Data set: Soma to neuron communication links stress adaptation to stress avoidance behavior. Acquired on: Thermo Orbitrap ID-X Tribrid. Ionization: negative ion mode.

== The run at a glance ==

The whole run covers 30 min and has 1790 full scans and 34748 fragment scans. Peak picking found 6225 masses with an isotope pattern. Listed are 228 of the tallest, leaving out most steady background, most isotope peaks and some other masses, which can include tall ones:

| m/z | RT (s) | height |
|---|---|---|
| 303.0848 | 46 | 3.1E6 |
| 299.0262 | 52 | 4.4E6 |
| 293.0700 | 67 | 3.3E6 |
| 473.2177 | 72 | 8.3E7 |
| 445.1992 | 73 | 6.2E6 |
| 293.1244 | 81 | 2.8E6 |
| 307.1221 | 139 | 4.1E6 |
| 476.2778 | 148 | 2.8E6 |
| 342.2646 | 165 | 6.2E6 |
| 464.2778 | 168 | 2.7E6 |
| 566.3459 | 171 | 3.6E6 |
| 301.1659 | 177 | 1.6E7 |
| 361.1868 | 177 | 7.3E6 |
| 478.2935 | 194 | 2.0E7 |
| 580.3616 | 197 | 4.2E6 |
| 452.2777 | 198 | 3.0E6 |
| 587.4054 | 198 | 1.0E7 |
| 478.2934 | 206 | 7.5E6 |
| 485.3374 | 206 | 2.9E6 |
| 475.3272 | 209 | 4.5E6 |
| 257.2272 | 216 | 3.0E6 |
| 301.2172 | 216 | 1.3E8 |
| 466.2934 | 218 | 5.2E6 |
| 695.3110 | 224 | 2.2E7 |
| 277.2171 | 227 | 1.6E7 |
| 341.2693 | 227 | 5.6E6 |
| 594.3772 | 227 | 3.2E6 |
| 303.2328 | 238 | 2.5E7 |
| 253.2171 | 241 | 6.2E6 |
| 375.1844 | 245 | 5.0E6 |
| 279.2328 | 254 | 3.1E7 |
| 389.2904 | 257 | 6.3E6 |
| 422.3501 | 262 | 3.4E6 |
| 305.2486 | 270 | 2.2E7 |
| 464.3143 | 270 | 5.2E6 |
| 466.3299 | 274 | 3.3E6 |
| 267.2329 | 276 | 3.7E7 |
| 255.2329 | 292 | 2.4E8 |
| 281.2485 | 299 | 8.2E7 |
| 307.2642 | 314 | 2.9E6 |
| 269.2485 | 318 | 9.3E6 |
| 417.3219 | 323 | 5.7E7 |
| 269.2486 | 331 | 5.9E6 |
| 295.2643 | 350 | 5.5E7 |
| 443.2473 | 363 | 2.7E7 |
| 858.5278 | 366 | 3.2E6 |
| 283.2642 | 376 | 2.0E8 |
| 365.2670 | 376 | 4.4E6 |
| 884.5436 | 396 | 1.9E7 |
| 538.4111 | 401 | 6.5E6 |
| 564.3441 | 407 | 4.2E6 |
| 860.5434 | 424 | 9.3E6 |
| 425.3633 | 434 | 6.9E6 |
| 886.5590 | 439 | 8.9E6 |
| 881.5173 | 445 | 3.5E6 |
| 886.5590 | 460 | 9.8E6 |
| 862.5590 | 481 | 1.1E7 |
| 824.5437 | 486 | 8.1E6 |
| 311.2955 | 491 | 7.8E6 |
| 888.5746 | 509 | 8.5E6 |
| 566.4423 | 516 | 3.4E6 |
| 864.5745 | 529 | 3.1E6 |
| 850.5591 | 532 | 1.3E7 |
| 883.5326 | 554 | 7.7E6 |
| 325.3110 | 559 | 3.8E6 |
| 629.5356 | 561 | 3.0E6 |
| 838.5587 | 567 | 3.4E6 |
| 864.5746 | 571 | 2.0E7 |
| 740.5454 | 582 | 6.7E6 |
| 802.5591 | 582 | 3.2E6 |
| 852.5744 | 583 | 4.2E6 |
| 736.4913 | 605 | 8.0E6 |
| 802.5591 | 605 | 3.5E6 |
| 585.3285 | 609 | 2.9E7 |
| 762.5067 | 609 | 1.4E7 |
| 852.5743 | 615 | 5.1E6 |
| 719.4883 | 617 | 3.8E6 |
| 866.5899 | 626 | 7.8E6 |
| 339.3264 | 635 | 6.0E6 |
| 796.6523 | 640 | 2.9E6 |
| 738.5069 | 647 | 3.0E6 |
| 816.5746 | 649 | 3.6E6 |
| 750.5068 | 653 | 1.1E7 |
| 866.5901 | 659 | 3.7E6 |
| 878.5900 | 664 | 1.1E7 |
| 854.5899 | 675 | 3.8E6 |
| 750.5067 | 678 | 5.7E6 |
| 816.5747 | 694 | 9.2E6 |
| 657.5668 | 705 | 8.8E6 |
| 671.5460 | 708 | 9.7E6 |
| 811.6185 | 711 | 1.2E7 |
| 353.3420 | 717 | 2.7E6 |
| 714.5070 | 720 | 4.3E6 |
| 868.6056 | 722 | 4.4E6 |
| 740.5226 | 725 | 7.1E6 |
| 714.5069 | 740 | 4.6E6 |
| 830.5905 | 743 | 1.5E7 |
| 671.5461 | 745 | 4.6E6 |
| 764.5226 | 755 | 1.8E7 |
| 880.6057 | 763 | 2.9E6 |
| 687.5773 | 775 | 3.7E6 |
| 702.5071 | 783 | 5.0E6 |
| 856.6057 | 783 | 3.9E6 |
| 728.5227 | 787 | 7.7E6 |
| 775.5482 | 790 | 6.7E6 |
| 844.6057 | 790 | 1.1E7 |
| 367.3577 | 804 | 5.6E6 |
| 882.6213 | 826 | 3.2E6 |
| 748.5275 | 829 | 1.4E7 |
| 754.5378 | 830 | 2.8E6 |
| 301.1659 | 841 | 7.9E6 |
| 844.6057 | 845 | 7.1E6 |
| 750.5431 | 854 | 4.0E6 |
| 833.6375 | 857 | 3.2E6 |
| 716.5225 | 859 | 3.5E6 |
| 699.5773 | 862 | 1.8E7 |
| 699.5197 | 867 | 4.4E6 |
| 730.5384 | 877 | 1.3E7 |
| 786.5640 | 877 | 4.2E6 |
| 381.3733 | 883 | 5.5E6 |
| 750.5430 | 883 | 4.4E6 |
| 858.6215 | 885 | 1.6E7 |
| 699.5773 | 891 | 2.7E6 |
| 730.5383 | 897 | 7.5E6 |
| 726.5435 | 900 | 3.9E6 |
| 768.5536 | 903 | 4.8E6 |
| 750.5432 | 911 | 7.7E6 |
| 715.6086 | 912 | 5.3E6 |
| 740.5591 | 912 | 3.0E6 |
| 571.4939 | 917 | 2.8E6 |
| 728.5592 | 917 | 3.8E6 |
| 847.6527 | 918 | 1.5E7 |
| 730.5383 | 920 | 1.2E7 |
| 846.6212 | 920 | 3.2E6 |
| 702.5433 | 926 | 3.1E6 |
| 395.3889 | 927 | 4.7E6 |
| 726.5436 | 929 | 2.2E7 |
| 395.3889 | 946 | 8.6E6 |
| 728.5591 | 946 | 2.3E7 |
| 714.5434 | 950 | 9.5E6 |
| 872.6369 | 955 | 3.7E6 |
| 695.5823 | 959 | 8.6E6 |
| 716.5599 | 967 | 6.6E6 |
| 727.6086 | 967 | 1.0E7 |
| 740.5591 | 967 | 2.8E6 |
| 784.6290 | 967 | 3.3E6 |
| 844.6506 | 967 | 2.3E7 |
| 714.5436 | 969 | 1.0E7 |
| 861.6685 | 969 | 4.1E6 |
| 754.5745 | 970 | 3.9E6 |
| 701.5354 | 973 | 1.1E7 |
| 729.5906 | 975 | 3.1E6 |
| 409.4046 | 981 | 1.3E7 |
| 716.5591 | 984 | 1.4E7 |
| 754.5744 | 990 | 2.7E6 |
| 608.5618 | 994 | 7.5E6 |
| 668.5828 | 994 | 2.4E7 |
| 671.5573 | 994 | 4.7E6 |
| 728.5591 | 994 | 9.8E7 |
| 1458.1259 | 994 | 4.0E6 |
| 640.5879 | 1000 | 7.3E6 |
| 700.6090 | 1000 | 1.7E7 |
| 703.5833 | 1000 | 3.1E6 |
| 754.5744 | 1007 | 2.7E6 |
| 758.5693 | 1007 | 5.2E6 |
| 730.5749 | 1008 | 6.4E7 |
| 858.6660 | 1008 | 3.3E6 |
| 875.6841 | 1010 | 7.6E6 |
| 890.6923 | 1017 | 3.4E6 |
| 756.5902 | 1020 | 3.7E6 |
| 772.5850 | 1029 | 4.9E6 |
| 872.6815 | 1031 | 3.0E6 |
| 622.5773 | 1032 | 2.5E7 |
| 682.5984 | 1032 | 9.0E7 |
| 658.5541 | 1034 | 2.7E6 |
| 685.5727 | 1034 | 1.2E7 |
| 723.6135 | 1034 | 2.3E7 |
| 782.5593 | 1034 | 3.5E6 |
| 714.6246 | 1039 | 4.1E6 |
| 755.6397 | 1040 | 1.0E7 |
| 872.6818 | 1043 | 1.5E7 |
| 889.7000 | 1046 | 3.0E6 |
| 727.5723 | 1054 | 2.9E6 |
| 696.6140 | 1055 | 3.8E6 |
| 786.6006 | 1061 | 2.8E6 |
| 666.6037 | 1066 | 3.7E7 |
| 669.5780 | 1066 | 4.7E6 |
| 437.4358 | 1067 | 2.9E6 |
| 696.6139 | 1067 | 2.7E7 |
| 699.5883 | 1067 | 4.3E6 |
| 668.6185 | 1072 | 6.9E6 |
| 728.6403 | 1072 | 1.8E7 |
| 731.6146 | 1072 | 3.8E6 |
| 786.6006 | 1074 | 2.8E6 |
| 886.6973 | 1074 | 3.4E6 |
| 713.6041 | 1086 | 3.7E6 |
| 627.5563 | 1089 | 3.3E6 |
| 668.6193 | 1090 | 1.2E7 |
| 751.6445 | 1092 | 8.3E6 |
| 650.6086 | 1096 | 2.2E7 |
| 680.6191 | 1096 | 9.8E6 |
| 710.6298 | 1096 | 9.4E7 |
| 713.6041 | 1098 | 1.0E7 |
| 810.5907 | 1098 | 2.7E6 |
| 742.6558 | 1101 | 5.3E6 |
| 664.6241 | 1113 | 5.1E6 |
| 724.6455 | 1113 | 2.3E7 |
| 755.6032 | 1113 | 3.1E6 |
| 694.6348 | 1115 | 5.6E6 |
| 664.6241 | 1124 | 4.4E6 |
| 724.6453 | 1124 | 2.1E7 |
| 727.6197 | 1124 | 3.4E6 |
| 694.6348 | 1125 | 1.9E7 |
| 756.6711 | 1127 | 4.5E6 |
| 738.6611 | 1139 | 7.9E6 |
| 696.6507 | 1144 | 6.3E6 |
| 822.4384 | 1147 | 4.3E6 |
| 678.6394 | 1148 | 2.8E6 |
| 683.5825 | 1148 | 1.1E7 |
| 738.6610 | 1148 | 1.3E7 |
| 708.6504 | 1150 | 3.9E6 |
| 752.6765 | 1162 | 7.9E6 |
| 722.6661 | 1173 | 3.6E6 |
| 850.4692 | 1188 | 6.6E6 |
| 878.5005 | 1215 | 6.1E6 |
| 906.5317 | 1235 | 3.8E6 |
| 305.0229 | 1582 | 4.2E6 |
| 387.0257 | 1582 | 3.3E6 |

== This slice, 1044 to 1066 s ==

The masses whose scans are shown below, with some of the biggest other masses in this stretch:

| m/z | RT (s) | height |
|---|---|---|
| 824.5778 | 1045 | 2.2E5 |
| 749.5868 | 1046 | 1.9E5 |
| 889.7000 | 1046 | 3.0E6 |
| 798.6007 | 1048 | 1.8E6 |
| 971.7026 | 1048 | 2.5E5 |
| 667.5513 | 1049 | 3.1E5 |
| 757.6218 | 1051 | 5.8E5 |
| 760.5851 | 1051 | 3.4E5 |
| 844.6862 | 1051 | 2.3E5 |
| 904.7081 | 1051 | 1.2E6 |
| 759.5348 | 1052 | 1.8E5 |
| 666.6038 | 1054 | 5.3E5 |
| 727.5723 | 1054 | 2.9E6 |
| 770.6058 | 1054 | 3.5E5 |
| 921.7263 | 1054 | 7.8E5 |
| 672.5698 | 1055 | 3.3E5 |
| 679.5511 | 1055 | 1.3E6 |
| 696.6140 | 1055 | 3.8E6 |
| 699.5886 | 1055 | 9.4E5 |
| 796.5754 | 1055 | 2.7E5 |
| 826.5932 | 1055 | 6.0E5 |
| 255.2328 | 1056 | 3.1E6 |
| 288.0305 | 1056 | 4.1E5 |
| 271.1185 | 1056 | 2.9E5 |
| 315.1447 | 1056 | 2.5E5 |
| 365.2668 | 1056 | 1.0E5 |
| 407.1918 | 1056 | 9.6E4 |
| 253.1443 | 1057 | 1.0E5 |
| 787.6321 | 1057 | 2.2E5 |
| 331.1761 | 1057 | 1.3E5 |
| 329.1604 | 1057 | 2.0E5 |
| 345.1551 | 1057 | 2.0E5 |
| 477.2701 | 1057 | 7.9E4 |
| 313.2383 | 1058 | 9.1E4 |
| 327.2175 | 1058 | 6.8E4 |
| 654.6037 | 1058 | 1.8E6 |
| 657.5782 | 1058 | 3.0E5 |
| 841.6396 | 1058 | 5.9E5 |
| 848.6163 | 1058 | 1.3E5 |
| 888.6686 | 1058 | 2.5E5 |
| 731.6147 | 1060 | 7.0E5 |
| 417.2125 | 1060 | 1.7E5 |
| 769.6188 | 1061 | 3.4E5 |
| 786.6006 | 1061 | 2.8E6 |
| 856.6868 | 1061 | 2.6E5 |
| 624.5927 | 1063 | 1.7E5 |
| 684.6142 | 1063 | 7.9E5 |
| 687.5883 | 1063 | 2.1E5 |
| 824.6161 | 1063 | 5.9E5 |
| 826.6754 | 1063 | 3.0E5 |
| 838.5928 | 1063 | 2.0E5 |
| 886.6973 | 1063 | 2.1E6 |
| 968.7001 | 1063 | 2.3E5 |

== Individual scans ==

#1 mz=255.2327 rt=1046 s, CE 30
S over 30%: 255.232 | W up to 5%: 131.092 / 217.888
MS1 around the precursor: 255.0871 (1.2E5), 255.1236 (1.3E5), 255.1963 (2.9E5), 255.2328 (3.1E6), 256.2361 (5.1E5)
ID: Tentative composition C16H31O2-. A better scan would help confirm this.

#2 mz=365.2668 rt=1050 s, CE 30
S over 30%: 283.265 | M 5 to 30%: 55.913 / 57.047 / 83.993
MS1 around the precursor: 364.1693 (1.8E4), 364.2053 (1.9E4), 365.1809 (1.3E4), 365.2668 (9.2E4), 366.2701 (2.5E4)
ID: Tentative composition C20H38NaO4-. Another ion of the same compound would help confirm this. Estimated probability 0.70.
Peak formulas, by exact mass: 283.265 = C18H35O2-

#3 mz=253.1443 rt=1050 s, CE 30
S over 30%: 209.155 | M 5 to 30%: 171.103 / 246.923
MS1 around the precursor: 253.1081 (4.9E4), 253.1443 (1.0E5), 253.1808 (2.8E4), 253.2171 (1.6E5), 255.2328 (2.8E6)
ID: C14H21O4-; most likely C14H22O4 as [M-H]-. No structure assigned. Estimated probability 0.75. The spectrum may be mixed.
Peak formulas, by exact mass: 209.155 = C13H21O2-; 171.103 = C9H15O3-
Possible structures for C14H22O4 [M-H]- (probability): C=C1C(=O)OC(CCCCCCCC)C1C(=O)O (0.26); 4-methyl-2-octyl-5-oxo-2H-furan-3-carboxylic acid, CCCCCCCCC1OC(=O)C(C)=C1C(=O)O (0.04); other (0.70)

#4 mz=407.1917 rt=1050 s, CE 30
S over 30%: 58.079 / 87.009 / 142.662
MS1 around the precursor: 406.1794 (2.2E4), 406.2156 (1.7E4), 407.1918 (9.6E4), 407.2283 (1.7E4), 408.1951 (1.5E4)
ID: Tentative composition C18H31O10-. A better scan would help confirm this. Estimated probability 0.88.
Peak formulas, by exact mass: 87.009 = C3H3O3-

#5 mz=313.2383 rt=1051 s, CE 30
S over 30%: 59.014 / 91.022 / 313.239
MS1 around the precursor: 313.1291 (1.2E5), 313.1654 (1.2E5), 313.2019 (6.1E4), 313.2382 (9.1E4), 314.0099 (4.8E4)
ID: Ion formula C18H33O4-; adduct and structure open. A better scan would help confirm this. Estimated probability 0.92. The spectrum may be mixed.
Peak formulas, by exact mass: 313.239 = C18H33O4- precursor; 59.014 = C2H3O2-

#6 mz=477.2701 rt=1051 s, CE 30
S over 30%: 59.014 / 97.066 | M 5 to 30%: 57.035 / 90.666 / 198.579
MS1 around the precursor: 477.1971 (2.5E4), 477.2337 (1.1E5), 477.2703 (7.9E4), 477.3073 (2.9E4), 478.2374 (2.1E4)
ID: Tentative composition C23H41O10-. Another ion of the same compound would help confirm this. Estimated probability 0.84. The spectrum may be mixed.
Peak formulas, by exact mass: 97.066 = C6H9O-; 59.014 = C2H3O2-; 57.035 = C3H5O-

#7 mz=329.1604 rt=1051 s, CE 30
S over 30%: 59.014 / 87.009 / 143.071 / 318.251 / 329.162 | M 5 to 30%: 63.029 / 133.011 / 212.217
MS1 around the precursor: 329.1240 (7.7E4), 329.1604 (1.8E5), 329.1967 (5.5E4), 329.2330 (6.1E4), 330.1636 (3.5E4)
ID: Tentative composition C16H25O7-. A better scan would help confirm this. Estimated probability 0.85. The spectrum may be mixed.
Peak formulas, by exact mass: 329.162 = C16H25O7- precursor; 143.071 = C7H11O3-; 87.009 = C3H3O3-; 59.014 = C2H3O2-

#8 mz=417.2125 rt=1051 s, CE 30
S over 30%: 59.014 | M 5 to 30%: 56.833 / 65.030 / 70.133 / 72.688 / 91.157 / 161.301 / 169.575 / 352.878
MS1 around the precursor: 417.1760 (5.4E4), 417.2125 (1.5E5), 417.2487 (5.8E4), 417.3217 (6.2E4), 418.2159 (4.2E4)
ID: Ion formula C20H33O9-; adduct and structure open. A better scan would help confirm this. Estimated probability 0.95. The spectrum may be mixed.
Peak formulas, by exact mass: 59.014 = C2H3O2-

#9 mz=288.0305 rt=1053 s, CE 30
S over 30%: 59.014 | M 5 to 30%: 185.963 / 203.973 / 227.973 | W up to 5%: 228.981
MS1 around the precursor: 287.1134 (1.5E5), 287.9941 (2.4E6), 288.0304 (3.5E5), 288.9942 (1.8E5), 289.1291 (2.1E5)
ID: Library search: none. Candidate ion formulas, none certain: C11H12Cl2N3O2- 0.56. If right, neutral C11H13Cl2N3O2, [M-H]-. Under C11H12Cl2N3O2-: fragments: 227.973 C8H4Cl2N3O-, 203.973 C6H4Cl2N3O-, 185.963 C6H2Cl2N3-, 59.014 C2H3O2-. The spectrum may be mixed.

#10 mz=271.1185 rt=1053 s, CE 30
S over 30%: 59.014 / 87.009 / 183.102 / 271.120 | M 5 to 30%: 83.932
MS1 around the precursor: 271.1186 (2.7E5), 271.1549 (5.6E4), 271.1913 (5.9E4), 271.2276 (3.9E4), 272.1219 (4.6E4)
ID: Tentative composition C13H19O6-. Estimated probability 0.84.
Peak formulas, by exact mass: 271.120 = C13H19O6- precursor; 183.102 = C10H15O3-; 87.009 = C3H3O3-; 59.014 = C2H3O2-

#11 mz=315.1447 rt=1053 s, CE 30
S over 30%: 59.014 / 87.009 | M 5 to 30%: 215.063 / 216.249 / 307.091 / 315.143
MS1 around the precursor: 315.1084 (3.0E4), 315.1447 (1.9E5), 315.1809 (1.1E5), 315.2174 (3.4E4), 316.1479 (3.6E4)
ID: Tentative composition C15H23O7-. A better scan would help confirm this. Estimated probability 0.83. The spectrum may be mixed.
Peak formulas, by exact mass: 315.143 = C15H23O7- precursor; 87.009 = C3H3O3-; 59.014 = C2H3O2-

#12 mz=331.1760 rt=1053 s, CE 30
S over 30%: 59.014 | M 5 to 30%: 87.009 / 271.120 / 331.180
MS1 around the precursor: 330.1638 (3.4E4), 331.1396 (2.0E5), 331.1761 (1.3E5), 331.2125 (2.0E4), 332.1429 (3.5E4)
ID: Ion formula C16H27O7-; adduct and structure open. Estimated probability 0.98.
Peak formulas, by exact mass: 87.009 = C3H3O3-; 59.014 = C2H3O2-

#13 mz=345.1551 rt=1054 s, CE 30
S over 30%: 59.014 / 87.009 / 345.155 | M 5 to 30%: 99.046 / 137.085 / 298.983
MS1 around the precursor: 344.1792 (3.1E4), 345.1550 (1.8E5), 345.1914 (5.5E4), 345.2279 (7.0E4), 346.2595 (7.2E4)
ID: Tentative composition C16H25O8-. Estimated probability 0.85.
Peak formulas, by exact mass: 345.155 = C16H25O8- precursor; 99.046 = C5H7O2-; 87.009 = C3H3O3-; 59.014 = C2H3O2-

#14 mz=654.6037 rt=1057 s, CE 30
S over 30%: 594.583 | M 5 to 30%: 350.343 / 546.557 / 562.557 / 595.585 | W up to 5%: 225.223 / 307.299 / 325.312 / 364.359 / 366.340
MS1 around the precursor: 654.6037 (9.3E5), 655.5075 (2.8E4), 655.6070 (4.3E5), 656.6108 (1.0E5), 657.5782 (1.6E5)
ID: C40H80NO5-; most likely C38H77NO3 as [M+CH3COO]-. No structure assigned. Estimated probability 0.96. Class: Sphingolipids.
Peak formulas, by exact mass: 594.583 = C38H76NO3-; 562.557 = C37H72NO2-; 350.343 = C23H44NO-

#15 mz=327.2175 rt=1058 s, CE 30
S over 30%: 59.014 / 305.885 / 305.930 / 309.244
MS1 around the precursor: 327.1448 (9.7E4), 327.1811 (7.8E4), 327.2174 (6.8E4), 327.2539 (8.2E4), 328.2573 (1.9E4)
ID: Tentative composition C18H31O5-. The spectrum may be mixed.

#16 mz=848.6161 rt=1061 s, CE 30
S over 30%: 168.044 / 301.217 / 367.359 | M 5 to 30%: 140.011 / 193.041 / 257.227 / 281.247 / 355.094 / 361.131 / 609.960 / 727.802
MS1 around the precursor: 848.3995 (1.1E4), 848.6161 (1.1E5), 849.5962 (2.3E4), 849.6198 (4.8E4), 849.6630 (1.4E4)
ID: Fragments are those of a phosphatidylethanolamine. Mass fits PE 20:5_24:0, C49H88NO8P, as [M-H]-.
Peak formulas, by exact mass: 301.217 = C20H29O2-; 257.227 = C19H29-; 140.011 = C2H7NO4P-

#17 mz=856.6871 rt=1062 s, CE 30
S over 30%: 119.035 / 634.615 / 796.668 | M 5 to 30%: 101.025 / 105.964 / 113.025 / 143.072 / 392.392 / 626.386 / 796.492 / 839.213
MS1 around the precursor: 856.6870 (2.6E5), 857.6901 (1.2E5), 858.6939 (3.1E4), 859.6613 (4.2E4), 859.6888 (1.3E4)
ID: C49H94NO10-; most likely C47H91NO8 as [M+CH3COO]-. No structure assigned. Estimated probability 0.95. Class: Sphingolipids.
Peak formulas, by exact mass: 796.668 = C47H90NO8-; 634.615 = C41H80NO3-; 143.072 = C7H11O3-; 119.035 = C4H7O4-; 113.025 = C5H5O3-; 101.025 = C4H5O3-

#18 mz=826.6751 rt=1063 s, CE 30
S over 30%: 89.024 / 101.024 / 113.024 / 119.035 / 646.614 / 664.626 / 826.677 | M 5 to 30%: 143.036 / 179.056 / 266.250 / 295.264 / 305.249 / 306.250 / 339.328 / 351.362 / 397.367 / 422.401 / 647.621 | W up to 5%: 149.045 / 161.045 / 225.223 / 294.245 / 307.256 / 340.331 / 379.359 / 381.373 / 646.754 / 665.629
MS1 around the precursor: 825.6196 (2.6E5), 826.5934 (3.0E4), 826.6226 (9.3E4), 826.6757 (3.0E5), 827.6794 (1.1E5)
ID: C48H92NO9-; most likely C48H93NO9 as [M-H]-. No structure assigned. Estimated probability 0.98.
Peak formulas, by exact mass: 826.677 = C48H92NO9- precursor; 664.626 = C42H82NO4-; 646.614 = C42H80NO3-; 422.401 = C27H52NO2-; 351.362 = C24H47O-; 305.249 = C20H33O2-; 295.264 = C19H35O2-; 266.250 = C17H32NO-; 225.223 = C15H29O-; 179.056 = C6H11O6-; 161.045 = C6H9O5-; 149.045 = C5H9O5-; 143.036 = C6H7O4-; 119.035 = C4H7O4-; 113.024 = C5H5O3-; 101.024 = C4H5O3-; 89.024 = C3H5O3-

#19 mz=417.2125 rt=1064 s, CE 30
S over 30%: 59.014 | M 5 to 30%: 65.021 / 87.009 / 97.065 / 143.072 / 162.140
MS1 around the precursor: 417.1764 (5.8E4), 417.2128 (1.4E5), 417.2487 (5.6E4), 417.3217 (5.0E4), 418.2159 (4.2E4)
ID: Ion formula C20H33O9-; adduct and structure open. Estimated probability 0.97.
Peak formulas, by exact mass: 143.072 = C7H11O3-; 97.065 = C6H9O-; 87.009 = C3H3O3-; 59.014 = C2H3O2-

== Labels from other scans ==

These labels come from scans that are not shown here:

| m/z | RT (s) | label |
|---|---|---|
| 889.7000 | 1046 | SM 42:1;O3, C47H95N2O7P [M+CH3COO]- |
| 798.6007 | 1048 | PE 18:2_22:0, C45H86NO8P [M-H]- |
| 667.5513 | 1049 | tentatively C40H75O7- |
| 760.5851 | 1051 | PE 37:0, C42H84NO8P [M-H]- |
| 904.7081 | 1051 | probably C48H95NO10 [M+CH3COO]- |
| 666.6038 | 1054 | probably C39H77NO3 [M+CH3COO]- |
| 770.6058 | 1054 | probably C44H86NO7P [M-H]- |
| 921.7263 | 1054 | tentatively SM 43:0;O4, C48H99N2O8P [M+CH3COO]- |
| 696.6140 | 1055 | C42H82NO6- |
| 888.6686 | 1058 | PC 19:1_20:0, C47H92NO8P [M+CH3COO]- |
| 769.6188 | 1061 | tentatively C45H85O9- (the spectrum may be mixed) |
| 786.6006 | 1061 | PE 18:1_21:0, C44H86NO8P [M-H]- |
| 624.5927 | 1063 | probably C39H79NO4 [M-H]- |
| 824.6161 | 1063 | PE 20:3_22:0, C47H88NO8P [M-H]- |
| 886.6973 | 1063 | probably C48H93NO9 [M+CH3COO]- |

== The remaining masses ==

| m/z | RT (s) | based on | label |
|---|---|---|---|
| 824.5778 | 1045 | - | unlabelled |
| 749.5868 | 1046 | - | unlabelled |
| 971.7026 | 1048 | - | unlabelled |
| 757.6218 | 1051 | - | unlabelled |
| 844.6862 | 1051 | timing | probably [M-H]- of the molecule that gives 904.7081 (C48H95NO10) |
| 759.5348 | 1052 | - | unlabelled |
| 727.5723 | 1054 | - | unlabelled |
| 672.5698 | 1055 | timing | probably [M+Cl]- of the molecule that gives 696.6140 (C40H79NO4) |
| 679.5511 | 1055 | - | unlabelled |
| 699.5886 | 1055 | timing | probably [M+NO3]- of the molecule that gives 696.6140 (C40H79NO4) |
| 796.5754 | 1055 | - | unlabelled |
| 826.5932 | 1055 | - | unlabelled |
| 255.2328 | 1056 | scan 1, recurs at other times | tentatively C16H31O2- (perhaps background, or a peak's tail) |
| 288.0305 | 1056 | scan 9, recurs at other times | unlabelled (perhaps background, or a peak's tail) |
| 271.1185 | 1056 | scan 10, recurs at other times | tentatively C13H19O6- (perhaps background, or a peak's tail) |
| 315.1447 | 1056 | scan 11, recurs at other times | tentatively C15H23O7- (the spectrum may be mixed) (perhaps background, or a peak's tail) |
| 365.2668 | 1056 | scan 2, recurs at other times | tentatively C20H38NaO4- (perhaps background, or a peak's tail) |
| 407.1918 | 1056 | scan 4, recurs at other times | tentatively C18H31O10- (perhaps background, or a peak's tail) |
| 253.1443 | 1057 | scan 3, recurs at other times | probably C14H22O4 [M-H]- (the spectrum may be mixed) (perhaps background, or a peak's tail) |
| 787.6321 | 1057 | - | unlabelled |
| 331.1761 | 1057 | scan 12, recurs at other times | C16H27O7- (perhaps background, or a peak's tail) |
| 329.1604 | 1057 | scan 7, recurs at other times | tentatively C16H25O7- (the spectrum may be mixed) (perhaps background, or a peak's tail) |
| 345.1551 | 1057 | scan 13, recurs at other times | tentatively C16H25O8- (perhaps background, or a peak's tail) |
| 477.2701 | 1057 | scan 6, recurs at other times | tentatively C23H41O10- (the spectrum may be mixed) (perhaps background, or a peak's tail) |
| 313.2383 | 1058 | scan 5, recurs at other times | probably C18H33O4- (the spectrum may be mixed) (perhaps background, or a peak's tail) |
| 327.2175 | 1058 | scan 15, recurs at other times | tentatively C18H31O5- (the spectrum may be mixed) (perhaps background, or a peak's tail) |
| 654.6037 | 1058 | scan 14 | probably C38H77NO3 [M+CH3COO]- |
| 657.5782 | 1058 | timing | probably [M+NO3]- of the molecule that gives 654.6037 (C38H77NO3) |
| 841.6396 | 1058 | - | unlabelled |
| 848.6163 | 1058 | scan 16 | PE 20:5_24:0, C49H88NO8P [M-H]- |
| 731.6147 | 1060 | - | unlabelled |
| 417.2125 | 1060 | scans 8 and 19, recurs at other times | probably C20H33O9- (the spectrum may be mixed) (perhaps background, or a peak's tail) |
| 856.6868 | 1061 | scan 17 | probably C47H91NO8 [M+CH3COO]- |
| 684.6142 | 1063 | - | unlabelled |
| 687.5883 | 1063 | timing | probably [M+NO3]- of the molecule that gives 624.5927 (C39H79NO4) |
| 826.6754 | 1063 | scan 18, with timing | probably [M-H]- of the molecule that gives 886.6973 (C48H93NO9) |
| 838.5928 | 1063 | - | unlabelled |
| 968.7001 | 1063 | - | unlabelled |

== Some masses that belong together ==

- At 1051 s, 2 masses probably come from one molecule, C48H95NO10: 904.7081 [M+CH3COO]- and 844.6862 [M-H]-.
- At 1055 s, 3 masses probably come from one molecule, C40H79NO4: 696.6140 [M+CH3COO]-, 672.5698 [M+Cl]- and 699.5886 [M+NO3]-.
- At 1058 s, 2 masses probably come from one molecule, C38H77NO3: 654.6037 [M+CH3COO]- and 657.5782 [M+NO3]-.
- At 1063 s, 2 masses probably come from one molecule, C48H93NO9: 886.6973 [M+CH3COO]- and 826.6754 [M-H]-.
- At 1063 s, 2 masses probably come from one molecule, C39H79NO4: 624.5927 [M-H]- and 687.5883 [M+NO3]-.